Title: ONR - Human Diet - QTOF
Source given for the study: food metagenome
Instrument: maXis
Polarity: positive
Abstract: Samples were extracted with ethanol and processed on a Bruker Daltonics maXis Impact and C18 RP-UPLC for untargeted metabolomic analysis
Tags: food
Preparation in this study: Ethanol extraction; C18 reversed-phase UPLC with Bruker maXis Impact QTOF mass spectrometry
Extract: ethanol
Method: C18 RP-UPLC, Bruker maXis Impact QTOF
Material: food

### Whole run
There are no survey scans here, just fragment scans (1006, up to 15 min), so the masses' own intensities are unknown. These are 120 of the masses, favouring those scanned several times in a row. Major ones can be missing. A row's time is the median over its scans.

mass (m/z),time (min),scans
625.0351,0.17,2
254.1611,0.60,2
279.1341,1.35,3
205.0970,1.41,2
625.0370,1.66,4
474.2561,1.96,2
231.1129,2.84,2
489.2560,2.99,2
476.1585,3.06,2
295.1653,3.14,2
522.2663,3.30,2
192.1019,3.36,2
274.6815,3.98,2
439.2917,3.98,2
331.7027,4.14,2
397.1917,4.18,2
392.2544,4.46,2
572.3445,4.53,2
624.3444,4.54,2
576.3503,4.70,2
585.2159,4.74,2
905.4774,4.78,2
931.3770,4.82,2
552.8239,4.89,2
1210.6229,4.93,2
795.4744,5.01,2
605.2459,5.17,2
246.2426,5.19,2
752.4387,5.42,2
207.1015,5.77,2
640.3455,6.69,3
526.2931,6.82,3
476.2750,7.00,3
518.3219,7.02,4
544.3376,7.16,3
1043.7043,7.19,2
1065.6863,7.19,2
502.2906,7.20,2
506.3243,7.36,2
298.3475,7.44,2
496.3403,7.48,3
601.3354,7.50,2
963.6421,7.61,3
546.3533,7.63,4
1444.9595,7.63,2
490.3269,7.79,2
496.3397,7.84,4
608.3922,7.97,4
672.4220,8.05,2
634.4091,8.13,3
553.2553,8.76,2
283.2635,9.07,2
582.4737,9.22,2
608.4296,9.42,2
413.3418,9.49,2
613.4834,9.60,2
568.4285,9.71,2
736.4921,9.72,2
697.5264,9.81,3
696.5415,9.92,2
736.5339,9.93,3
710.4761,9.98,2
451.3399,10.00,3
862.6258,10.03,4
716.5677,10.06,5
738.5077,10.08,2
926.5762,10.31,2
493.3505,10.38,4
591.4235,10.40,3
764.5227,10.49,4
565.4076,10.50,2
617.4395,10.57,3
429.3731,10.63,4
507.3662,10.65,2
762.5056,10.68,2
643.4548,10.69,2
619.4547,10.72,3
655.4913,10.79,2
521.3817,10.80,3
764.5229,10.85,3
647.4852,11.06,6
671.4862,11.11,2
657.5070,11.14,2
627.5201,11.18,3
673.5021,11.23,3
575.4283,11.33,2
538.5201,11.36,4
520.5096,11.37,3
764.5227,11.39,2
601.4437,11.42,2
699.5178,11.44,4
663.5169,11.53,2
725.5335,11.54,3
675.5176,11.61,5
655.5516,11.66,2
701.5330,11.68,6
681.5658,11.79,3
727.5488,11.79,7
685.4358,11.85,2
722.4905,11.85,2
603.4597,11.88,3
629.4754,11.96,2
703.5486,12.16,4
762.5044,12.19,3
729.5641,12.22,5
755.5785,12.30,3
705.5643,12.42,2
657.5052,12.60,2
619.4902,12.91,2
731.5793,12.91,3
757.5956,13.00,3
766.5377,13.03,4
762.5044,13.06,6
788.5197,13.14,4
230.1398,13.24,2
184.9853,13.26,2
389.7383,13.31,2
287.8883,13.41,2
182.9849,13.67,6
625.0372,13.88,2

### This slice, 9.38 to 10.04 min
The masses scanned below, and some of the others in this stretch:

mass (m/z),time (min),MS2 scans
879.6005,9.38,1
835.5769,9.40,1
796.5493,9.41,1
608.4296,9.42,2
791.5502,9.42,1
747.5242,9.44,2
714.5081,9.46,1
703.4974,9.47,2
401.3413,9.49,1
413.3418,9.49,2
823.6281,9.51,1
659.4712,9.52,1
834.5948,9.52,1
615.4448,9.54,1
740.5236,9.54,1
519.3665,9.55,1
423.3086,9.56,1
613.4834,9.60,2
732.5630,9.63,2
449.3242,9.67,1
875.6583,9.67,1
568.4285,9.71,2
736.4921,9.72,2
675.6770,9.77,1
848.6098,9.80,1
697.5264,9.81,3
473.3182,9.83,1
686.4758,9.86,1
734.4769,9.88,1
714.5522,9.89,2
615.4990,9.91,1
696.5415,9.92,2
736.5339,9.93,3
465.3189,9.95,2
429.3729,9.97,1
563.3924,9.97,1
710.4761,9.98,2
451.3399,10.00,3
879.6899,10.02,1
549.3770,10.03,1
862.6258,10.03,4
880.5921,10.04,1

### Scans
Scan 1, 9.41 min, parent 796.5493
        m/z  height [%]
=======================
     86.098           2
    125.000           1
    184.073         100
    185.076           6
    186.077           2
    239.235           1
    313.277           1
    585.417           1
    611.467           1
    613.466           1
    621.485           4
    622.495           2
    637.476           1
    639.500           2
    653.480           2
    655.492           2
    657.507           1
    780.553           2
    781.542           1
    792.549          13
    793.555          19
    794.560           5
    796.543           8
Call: C44H79NO9P+; most likely C44H78NO9P as [M+H]+. No structure assigned. Confidence 0.91. Likely class: Glycerophospholipids.
Fragment ions: 796.543: C44H79NO9P+ precursor; 184.073: C5H15NO4P+

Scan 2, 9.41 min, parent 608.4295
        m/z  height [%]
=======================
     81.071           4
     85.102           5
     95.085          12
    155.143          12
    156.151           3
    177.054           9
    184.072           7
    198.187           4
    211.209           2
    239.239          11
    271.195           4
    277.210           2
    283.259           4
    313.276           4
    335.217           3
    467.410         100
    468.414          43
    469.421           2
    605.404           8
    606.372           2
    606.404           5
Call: The ion is C31H63NO8P+. Confidence 0.98. Likely class: Glycerophospholipids. A better scan would help confirm this.
Fragment ions: 467.410: C29H55O4+; 184.072: C5H15NO4P+; 177.054: C10H9O3+; 155.143: C10H19O+; 95.085: C7H11+

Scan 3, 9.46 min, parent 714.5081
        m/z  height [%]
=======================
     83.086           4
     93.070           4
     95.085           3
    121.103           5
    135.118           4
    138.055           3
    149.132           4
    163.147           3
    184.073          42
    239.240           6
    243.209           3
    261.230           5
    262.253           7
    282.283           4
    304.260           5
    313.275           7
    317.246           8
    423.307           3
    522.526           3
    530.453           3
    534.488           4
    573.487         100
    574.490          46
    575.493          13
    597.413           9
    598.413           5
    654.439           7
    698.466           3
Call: The ion is C39H73NO8P+. Confidence 1.00. Likely class: Glycerophospholipids.
Fragment ions: 573.487: C37H65O4+; 534.488: C34H64NO3+; 262.253: C18H32N+; 184.073: C5H15NO4P+; 149.132: C11H17+; 93.070: C7H9+

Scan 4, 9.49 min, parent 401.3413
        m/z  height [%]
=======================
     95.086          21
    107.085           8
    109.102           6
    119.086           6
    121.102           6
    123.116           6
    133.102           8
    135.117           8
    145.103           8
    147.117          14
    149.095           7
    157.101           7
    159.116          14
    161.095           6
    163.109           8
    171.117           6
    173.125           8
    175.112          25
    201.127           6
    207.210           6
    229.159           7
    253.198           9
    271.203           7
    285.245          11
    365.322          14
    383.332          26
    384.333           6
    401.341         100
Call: The ion is C27H45O2+. Confidence 1.00.
Fragment ions: 401.341: C27H45O2+ precursor; 383.332: C27H43O+ loss of H2O; 365.322: C27H41+ loss of 2 H2O; 229.159: C16H21O+; 201.127: C14H17O+; 175.112: C12H15O+; 171.117: C13H15+; 157.101: C12H13+; 149.095: C10H13O+; 147.117: C11H15+; 135.117: C10H15+; 133.102: C10H13+; 123.116: C9H15+; 121.102: C9H13+; 119.086: C9H11+; 109.102: C8H13+; 107.085: C8H11+; 95.086: C7H11+

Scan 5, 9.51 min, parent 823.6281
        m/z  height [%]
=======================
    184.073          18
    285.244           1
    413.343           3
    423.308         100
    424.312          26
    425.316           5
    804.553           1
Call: Best ion formula, uncertain: C46H88NaO10+. Confidence 0.81.
Fragment ions: 423.308: C23H44NaO5+

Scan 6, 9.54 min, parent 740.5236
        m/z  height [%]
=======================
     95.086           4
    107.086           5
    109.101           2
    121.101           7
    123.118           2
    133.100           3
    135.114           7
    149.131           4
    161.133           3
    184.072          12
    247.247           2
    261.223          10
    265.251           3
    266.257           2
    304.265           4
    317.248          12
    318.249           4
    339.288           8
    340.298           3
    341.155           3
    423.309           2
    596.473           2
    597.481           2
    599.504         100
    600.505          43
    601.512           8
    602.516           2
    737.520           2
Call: The ion is C41H75NO8P+. Confidence 0.99. Likely class: Glycerophospholipids.
Fragment ions: 599.504: C39H67O4+; 317.248: C21H33O2+; 121.101: C9H13+; 107.086: C8H11+

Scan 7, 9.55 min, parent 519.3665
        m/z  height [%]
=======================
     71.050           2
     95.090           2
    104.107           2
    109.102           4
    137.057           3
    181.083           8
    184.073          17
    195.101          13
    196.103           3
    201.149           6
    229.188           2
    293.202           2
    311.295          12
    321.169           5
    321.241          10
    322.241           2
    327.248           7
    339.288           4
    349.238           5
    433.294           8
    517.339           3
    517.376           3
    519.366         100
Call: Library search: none. No confident formula. Low-mass fragments fit 104.107 C5H14NO+, 71.050 C4H7O+.

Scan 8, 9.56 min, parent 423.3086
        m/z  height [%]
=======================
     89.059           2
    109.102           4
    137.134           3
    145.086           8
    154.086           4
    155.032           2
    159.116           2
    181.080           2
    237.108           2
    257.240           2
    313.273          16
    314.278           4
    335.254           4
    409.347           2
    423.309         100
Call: Best ion formula, uncertain: C23H44NaO5+.
Fragment ions: 423.309: C23H44NaO5+ precursor; 313.273: C19H37O3+; 159.116: C12H15+; 155.032: C5H8NaO4+; 145.086: C7H13O3+; 109.102: C8H13+

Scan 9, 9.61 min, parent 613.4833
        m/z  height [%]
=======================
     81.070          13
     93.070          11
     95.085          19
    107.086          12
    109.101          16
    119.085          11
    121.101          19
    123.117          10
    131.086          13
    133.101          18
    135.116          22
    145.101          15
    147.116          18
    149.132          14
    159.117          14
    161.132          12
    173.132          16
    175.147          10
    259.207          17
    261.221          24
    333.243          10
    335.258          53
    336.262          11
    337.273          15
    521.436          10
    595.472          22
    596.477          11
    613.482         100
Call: C39H65O5+; most likely C39H64O5 as [M+H]+. No structure assigned. Confidence 0.95.
Fragment ions: 613.482: C39H65O5+ precursor; 595.472: C39H63O4+ loss of H2O; 521.436: C36H57O2+ loss of C3H8O3; 337.273: C21H37O3+; 335.258: C21H35O3+; 333.243: C21H33O3+; 261.221: C18H29O+; 259.207: C18H27O+; 175.147: C13H19+; 173.132: C13H17+; 161.132: C12H17+; 159.117: C12H15+; 149.132: C11H17+; 147.116: C11H15+; 145.101: C11H13+; 135.116: C10H15+; 133.101: C10H13+; 131.086: C10H11+; 123.117: C9H15+; 121.101: C9H13+; 119.085: C9H11+; 109.101: C8H13+; 107.086: C8H11+; 95.085: C7H11+; 93.070: C7H9+; 81.070: C6H9+

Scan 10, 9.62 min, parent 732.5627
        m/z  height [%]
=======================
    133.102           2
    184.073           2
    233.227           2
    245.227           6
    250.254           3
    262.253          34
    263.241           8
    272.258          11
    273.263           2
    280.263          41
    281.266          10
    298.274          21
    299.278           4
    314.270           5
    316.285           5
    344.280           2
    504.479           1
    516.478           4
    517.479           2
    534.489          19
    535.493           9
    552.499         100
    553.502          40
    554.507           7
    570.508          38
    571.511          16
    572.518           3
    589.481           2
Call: C40H78NO10+; most likely C40H77NO10 as [M+H]+. No structure assigned. Confidence 0.99.
Fragment ions: 570.508: C34H68NO5+; 552.499: C34H66NO4+; 534.489: C34H64NO3+; 316.285: C18H38NO3+; 314.270: C18H36NO3+; 298.274: C18H36NO2+; 280.263: C18H34NO+; 272.258: C16H34NO2+; 262.253: C18H32N+; 245.227: C18H29+

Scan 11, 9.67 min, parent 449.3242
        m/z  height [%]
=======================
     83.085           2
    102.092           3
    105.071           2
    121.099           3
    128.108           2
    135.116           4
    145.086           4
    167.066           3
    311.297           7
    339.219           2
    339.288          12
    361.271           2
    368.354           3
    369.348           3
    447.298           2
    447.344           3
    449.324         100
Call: Best ion formula, uncertain: C25H46NaO5+.

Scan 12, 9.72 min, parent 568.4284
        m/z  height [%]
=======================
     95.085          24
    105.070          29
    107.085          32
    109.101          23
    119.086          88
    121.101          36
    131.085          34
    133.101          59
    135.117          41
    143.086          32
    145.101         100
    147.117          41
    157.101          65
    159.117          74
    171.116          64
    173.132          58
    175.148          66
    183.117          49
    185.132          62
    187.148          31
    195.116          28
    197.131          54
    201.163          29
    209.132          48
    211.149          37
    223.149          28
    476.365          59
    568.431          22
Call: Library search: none. Tentative formulas, best first: C36H59NO2P+, score 0.09. Low-mass fragments fit 173.132 C13H17+, 171.116 C13H15+, 159.117 C12H15+, 157.101 C12H13+, 147.117 C11H15+, 145.101 C11H13+, 143.086 C11H11+, 135.117 C10H15+, 133.101 C10H13+, 121.101 C9H13+, 109.101 C8H13+, 107.085 C8H11+, 105.070 C8H9+, 95.085 C7H11+.

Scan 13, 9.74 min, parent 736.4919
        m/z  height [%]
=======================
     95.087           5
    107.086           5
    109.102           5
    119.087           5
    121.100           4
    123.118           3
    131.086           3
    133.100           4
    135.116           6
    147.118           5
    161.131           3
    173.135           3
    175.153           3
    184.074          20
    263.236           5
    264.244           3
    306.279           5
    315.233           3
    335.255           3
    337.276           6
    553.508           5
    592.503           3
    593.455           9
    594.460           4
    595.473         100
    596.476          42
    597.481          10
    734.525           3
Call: The ion is C41H71NO8P+. Confidence 1.00. Likely class: Glycerophospholipids.
Fragment ions: 595.473: C39H63O4+; 306.279: C20H36NO+; 184.074: C5H15NO4P+; 147.118: C11H15+; 135.116: C10H15+; 119.087: C9H11+; 109.102: C8H13+; 107.086: C8H11+

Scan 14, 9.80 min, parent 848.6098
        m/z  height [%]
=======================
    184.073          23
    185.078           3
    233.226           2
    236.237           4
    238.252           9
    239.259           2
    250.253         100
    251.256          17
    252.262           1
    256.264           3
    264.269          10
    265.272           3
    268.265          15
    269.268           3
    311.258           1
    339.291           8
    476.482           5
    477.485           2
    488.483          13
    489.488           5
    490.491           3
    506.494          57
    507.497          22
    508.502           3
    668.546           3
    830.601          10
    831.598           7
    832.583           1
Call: C45H86NO13+; most likely C45H85NO13 as [M+H]+. No structure assigned. Confidence 0.99. Likely class: Sphingolipids.
Fragment ions: 830.601: C45H84NO12+ loss of H2O; 506.494: C33H64NO2+; 488.483: C33H62NO+; 476.482: C32H62NO+; 264.269: C18H34N+; 250.253: C17H32N+; 238.252: C16H32N+

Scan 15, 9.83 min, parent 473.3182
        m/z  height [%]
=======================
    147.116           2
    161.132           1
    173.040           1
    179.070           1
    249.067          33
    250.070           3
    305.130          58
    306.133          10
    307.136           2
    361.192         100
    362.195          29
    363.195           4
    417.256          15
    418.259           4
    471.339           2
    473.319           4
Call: C29H46O3P+; most likely C29H45O3P as [M+H]+. No structure assigned. Confidence 0.94. Likely class: Benzene and substituted derivatives.
Candidates for C29H45O3P [M+H]+, with the chance of each: CC(C)(C)c1ccc(OP(C)(=O)Oc2ccc(C(C)(C)C)cc2C(C)(C)C)c(C(C)(C)C)c1 (0.25); bis(2,4-ditert-butylphenyl) methyl phosphite, COP(Oc1ccc(C(C)(C)C)cc1C(C)(C)C)Oc1ccc(C(C)(C)C)cc1C(C)(C)C (0.14); Cc1cc(C(C)(C)C)c(OP(O)Oc2ccc(C(C)(C)C)cc2C(C)(C)C)c(C(C)(C)C)c1 (0.11); not listed (0.50)
Fragment ions: 473.319: C29H46O3P+ precursor; 417.256: C25H38O3P+ loss of C4H8; 361.192: C21H30O3P+; 305.130: C17H22O3P+; 249.067: C13H14O3P+

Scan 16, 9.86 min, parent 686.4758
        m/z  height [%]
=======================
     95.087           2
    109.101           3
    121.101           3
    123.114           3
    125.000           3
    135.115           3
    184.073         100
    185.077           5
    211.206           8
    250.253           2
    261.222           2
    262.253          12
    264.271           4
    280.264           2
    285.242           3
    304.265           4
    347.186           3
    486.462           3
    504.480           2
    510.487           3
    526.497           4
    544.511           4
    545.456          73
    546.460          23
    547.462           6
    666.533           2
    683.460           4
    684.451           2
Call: The ion is C37H69NO8P+. Confidence 1.00. Likely class: Glycerophospholipids.
Fragment ions: 545.456: C35H61O4+; 262.253: C18H32N+; 211.206: C14H27O+; 184.073: C5H15NO4P+

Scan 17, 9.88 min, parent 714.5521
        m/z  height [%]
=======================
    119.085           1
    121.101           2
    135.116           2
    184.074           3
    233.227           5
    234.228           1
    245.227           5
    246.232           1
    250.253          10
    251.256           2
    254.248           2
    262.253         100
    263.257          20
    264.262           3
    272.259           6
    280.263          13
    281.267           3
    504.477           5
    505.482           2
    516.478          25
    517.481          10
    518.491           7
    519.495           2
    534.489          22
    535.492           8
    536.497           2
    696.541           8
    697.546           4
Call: A weak lead: HexCer 34:2;O3, C40H75NO9, [M+H]+. Confidence 0.53.
Fragment ions: 696.541: C40H74NO8+ loss of H2O; 534.489: C34H64NO3+; 516.478: C34H62NO2+; 504.477: C33H62NO2+; 280.263: C18H34NO+; 272.259: C16H34NO2+; 262.253: C18H32N+; 250.253: C17H32N+; 245.227: C18H29+; 233.227: C17H29+

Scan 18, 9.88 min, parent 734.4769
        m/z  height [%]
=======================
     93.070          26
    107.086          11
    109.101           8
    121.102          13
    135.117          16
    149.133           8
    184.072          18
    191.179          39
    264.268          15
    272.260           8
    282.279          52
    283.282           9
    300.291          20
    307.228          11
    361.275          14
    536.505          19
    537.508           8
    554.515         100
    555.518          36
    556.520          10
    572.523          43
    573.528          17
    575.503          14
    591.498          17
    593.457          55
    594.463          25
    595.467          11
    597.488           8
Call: Best ion formula, uncertain: C41H69NO8P+. Confidence 0.89. Likely class: Glycerophospholipids.
Fragment ions: 597.488: C39H65O4+; 594.463: C35H65NO4P+; 593.457: C39H61O4+; 591.498: C37H67O5+; 575.503: C37H67O4+; 361.275: C23H37O3+; 307.228: C19H31O3+; 282.279: C18H36NO+; 264.268: C18H34N+; 191.179: C14H23+; 184.072: C5H15NO4P+; 149.133: C11H17+; 135.117: C10H15+; 109.101: C8H13+; 107.086: C8H11+; 93.070: C7H9+

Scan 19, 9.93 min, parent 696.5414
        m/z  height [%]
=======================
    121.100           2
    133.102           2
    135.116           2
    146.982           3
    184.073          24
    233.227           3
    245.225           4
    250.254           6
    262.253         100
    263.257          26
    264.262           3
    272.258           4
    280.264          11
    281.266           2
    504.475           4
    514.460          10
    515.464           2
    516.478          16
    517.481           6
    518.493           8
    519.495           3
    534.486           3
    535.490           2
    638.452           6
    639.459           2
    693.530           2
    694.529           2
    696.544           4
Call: Comes out with scan 17, and the two masses fit one molecule, C40H75NO9, as [M+H]+ there and [M+H-H2O]+ here. The ion is then C40H74NO8+.
Fragment ions: 696.544: C40H74NO8+ precursor; 518.493: C34H64NO2+; 516.478: C34H62NO2+; 280.264: C18H34NO+; 272.258: C16H34NO2+; 262.253: C18H32N+

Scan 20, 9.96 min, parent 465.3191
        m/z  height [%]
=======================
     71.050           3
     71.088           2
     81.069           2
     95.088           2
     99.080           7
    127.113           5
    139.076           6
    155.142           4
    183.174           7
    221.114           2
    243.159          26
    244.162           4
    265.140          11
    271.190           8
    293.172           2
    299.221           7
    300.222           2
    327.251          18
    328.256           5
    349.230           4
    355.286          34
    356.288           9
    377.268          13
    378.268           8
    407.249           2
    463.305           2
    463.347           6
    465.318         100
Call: The ion is C25H46NaO6+. Confidence 0.97. Likely class: Glycerolipids. A better scan would help confirm this.
Fragment ions: 465.318: C25H46NaO6+ precursor; 327.251: C17H36NaO4+; 299.221: C17H31O4+; 293.172: C15H26NaO4+; 271.190: C15H27O4+; 243.159: C13H23O4+; 221.114: C11H18NaO3+; 183.174: C12H23O+; 139.076: C8H11O2+; 99.080: C6H11O+; 81.069: C6H9+; 71.050: C4H7O+

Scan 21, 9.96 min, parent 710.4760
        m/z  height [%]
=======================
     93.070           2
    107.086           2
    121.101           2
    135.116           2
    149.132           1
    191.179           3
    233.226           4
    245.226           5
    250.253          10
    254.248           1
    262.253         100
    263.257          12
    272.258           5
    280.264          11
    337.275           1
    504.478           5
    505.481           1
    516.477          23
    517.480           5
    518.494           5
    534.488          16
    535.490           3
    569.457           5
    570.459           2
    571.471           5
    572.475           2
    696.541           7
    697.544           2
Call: Best ion formula, uncertain: C39H69NO8P+. Confidence 0.55.
Fragment ions: 571.471: C37H63O4+; 569.457: C37H61O4+; 534.488: C34H64NO3+; 518.494: C34H64NO2+; 516.477: C34H62NO2+; 504.478: C33H62NO2+; 280.264: C18H34NO+; 272.258: C16H34NO2+; 262.253: C18H32N+; 250.253: C17H32N+; 245.226: C18H29+; 233.226: C17H29+

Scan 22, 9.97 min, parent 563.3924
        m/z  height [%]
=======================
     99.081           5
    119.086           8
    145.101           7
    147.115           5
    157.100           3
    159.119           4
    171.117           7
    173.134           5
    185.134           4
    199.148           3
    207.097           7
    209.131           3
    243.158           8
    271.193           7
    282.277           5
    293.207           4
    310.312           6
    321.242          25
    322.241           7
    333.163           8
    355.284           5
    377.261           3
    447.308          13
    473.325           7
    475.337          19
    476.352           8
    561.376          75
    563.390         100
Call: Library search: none. No confident formula. Low-mass fragments fit 171.117 C13H15+, 145.101 C11H13+, 119.086 C9H11+, 99.081 C6H11O+.

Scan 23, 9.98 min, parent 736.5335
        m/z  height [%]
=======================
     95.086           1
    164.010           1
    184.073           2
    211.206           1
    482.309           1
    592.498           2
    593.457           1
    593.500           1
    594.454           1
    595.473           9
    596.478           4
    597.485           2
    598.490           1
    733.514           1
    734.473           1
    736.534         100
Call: Appears at about the same time as scan 17, and together they fit one molecule, C40H75NO9, as [M+H]+ there and [M+Na]+ here. The ion is then C40H75NNaO9+.
Fragment ions: 736.534: C40H75NNaO9+ precursor; 597.485: C37H66NaO4+; 595.473: C39H63O4+; 594.454: C38H60NO4+; 593.457: C39H61O4+; 482.309: C24H45NNaO7+; 211.206: C14H27O+; 95.086: C7H11+

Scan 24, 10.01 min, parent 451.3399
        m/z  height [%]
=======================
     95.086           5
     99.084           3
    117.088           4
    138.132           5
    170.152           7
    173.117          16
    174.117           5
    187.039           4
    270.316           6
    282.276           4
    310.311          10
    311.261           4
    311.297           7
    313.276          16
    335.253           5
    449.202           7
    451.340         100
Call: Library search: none. No confident formula. Low-mass fragments fit 173.117 C9H17O3+, 95.086 C7H11+.

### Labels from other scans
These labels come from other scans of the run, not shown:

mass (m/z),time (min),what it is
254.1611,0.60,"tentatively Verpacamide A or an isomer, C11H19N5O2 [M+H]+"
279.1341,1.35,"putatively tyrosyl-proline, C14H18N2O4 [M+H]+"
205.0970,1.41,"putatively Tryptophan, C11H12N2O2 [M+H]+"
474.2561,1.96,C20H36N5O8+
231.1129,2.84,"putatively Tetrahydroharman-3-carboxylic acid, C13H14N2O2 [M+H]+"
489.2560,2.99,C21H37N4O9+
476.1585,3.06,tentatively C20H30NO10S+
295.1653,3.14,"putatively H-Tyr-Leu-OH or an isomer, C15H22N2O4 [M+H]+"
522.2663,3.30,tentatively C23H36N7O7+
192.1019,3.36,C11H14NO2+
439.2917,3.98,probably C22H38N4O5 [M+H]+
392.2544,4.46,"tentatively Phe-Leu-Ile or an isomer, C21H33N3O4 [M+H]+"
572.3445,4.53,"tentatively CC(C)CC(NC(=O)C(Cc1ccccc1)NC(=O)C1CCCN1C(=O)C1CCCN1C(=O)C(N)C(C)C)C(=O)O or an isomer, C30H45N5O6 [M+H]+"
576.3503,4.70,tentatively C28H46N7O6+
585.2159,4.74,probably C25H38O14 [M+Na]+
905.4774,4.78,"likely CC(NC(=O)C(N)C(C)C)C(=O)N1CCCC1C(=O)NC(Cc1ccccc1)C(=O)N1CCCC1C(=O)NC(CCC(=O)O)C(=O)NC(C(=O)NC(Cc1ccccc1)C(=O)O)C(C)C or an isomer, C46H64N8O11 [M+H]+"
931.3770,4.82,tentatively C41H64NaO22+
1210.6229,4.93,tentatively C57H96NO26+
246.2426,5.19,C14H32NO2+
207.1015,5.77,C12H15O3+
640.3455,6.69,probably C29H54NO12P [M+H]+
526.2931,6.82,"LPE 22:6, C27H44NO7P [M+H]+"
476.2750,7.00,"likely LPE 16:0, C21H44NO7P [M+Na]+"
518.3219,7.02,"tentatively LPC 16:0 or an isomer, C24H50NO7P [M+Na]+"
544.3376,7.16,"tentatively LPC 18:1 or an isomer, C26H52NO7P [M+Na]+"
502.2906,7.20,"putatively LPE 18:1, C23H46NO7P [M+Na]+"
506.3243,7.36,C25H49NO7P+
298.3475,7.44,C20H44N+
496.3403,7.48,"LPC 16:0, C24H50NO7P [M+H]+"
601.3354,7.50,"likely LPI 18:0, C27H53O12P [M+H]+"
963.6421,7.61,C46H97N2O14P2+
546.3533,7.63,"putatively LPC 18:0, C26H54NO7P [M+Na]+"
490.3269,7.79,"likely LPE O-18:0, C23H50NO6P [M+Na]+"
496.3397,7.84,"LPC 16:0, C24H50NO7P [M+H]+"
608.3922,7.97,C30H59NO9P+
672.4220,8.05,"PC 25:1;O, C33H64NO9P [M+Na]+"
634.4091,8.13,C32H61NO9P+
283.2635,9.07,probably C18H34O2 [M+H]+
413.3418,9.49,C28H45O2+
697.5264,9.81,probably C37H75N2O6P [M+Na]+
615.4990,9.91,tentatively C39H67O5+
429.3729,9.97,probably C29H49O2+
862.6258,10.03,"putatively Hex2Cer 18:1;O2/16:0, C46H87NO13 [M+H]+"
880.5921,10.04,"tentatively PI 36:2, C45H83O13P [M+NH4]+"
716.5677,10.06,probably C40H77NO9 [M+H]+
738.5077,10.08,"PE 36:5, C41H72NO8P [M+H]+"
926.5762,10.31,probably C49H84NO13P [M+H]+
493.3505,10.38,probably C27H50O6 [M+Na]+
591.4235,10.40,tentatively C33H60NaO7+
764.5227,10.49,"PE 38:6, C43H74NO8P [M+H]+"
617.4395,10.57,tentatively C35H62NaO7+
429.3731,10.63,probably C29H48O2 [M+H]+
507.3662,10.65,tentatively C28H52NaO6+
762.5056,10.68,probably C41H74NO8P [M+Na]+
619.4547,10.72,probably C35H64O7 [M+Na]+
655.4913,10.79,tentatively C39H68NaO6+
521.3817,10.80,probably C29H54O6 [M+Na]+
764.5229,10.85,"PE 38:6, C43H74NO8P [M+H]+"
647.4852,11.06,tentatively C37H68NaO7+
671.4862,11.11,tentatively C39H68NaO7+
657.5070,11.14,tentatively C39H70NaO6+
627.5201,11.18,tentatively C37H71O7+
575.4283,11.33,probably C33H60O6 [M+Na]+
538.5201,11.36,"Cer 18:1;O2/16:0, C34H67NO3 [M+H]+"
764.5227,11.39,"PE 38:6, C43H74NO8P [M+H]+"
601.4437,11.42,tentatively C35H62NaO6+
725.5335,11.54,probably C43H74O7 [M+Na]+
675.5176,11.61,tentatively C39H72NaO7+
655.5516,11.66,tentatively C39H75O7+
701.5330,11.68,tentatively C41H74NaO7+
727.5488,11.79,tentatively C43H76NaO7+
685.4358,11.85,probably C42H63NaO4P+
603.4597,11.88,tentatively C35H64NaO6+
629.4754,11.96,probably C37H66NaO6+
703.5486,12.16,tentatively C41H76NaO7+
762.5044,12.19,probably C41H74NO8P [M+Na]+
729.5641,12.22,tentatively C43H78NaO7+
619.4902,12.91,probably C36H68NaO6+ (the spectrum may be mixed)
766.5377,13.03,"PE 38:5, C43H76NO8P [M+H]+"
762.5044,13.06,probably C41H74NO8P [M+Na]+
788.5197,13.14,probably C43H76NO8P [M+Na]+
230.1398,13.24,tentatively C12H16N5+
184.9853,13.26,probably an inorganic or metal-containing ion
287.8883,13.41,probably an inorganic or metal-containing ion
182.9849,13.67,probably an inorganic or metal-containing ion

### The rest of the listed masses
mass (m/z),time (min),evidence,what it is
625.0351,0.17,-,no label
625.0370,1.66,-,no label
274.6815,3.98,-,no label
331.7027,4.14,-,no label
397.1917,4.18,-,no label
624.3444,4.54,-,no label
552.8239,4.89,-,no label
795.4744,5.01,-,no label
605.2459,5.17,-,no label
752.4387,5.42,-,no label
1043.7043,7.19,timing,probably [2M+H]+ of the molecule that gives 544.3376 (tentatively LPC 18:1 or an isomer)
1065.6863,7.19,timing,probably [2M+Na]+ of the molecule that gives 544.3376 (tentatively LPC 18:1 or an isomer)
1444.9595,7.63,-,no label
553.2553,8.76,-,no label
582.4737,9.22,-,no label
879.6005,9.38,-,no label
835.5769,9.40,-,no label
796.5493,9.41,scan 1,probably C44H78NO9P [M+H]+
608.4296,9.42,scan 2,probably C31H63NO8P+
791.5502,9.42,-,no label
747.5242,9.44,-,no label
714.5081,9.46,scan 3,C39H73NO8P+
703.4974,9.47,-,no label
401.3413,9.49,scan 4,C27H45O2+
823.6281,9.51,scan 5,tentatively C46H88NaO10+
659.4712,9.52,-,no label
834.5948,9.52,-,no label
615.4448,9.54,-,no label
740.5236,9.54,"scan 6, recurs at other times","C41H75NO8P+ (perhaps background, or a peak's tail)"
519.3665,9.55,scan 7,no label
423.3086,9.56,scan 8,tentatively C23H44NaO5+
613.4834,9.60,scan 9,probably C39H64O5 [M+H]+
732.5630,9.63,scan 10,probably C40H77NO10 [M+H]+
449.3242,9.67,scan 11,tentatively C25H46NaO5+
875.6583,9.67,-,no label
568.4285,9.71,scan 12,no label
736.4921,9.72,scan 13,C41H71NO8P+
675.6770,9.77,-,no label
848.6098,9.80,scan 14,probably C45H85NO13 [M+H]+
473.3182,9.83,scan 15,probably C29H45O3P [M+H]+
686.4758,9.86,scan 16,C37H69NO8P+
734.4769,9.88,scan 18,tentatively C41H69NO8P+
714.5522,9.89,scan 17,"tentatively HexCer 34:2;O3, C40H75NO9 [M+H]+"
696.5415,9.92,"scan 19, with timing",probably [M+H-H2O]+ of the molecule that gives 714.5522 (tentatively HexCer 34:2;O3)
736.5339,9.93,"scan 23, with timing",probably [M+Na]+ of the molecule that gives 714.5522 (tentatively HexCer 34:2;O3)
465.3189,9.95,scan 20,probably C25H46NaO6+
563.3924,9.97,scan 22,no label
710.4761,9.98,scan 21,tentatively C39H69NO8P+
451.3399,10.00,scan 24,no label
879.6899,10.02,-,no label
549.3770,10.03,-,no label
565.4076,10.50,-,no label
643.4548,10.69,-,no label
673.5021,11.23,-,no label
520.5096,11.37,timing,probably [M+H-H2O]+ of the molecule that gives 538.5201 (Cer 18:1;O2/16:0)
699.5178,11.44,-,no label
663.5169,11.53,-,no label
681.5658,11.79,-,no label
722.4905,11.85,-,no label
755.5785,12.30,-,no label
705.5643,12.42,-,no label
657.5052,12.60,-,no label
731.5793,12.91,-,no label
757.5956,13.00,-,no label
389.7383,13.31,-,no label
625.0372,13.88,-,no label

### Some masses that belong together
- At 7.16 min, 3 masses probably come from one molecule, tentatively LPC 18:1 or an isomer (C26H52NO7P): 544.3376 [M+Na]+, 1043.7043 [2M+H]+ and 1065.6863 [2M+Na]+.
- At 9.89 min, 3 masses probably come from one molecule, tentatively HexCer 34:2;O3 (C40H75NO9): 714.5522 [M+H]+, 736.5339 [M+Na]+ and 696.5415 [M+H-H2O]+.
- At 11.36 min, 2 masses probably come from one molecule, Cer 18:1;O2/16:0 (C34H67NO3): 538.5201 [M+H]+ and 520.5096 [M+H-H2O]+.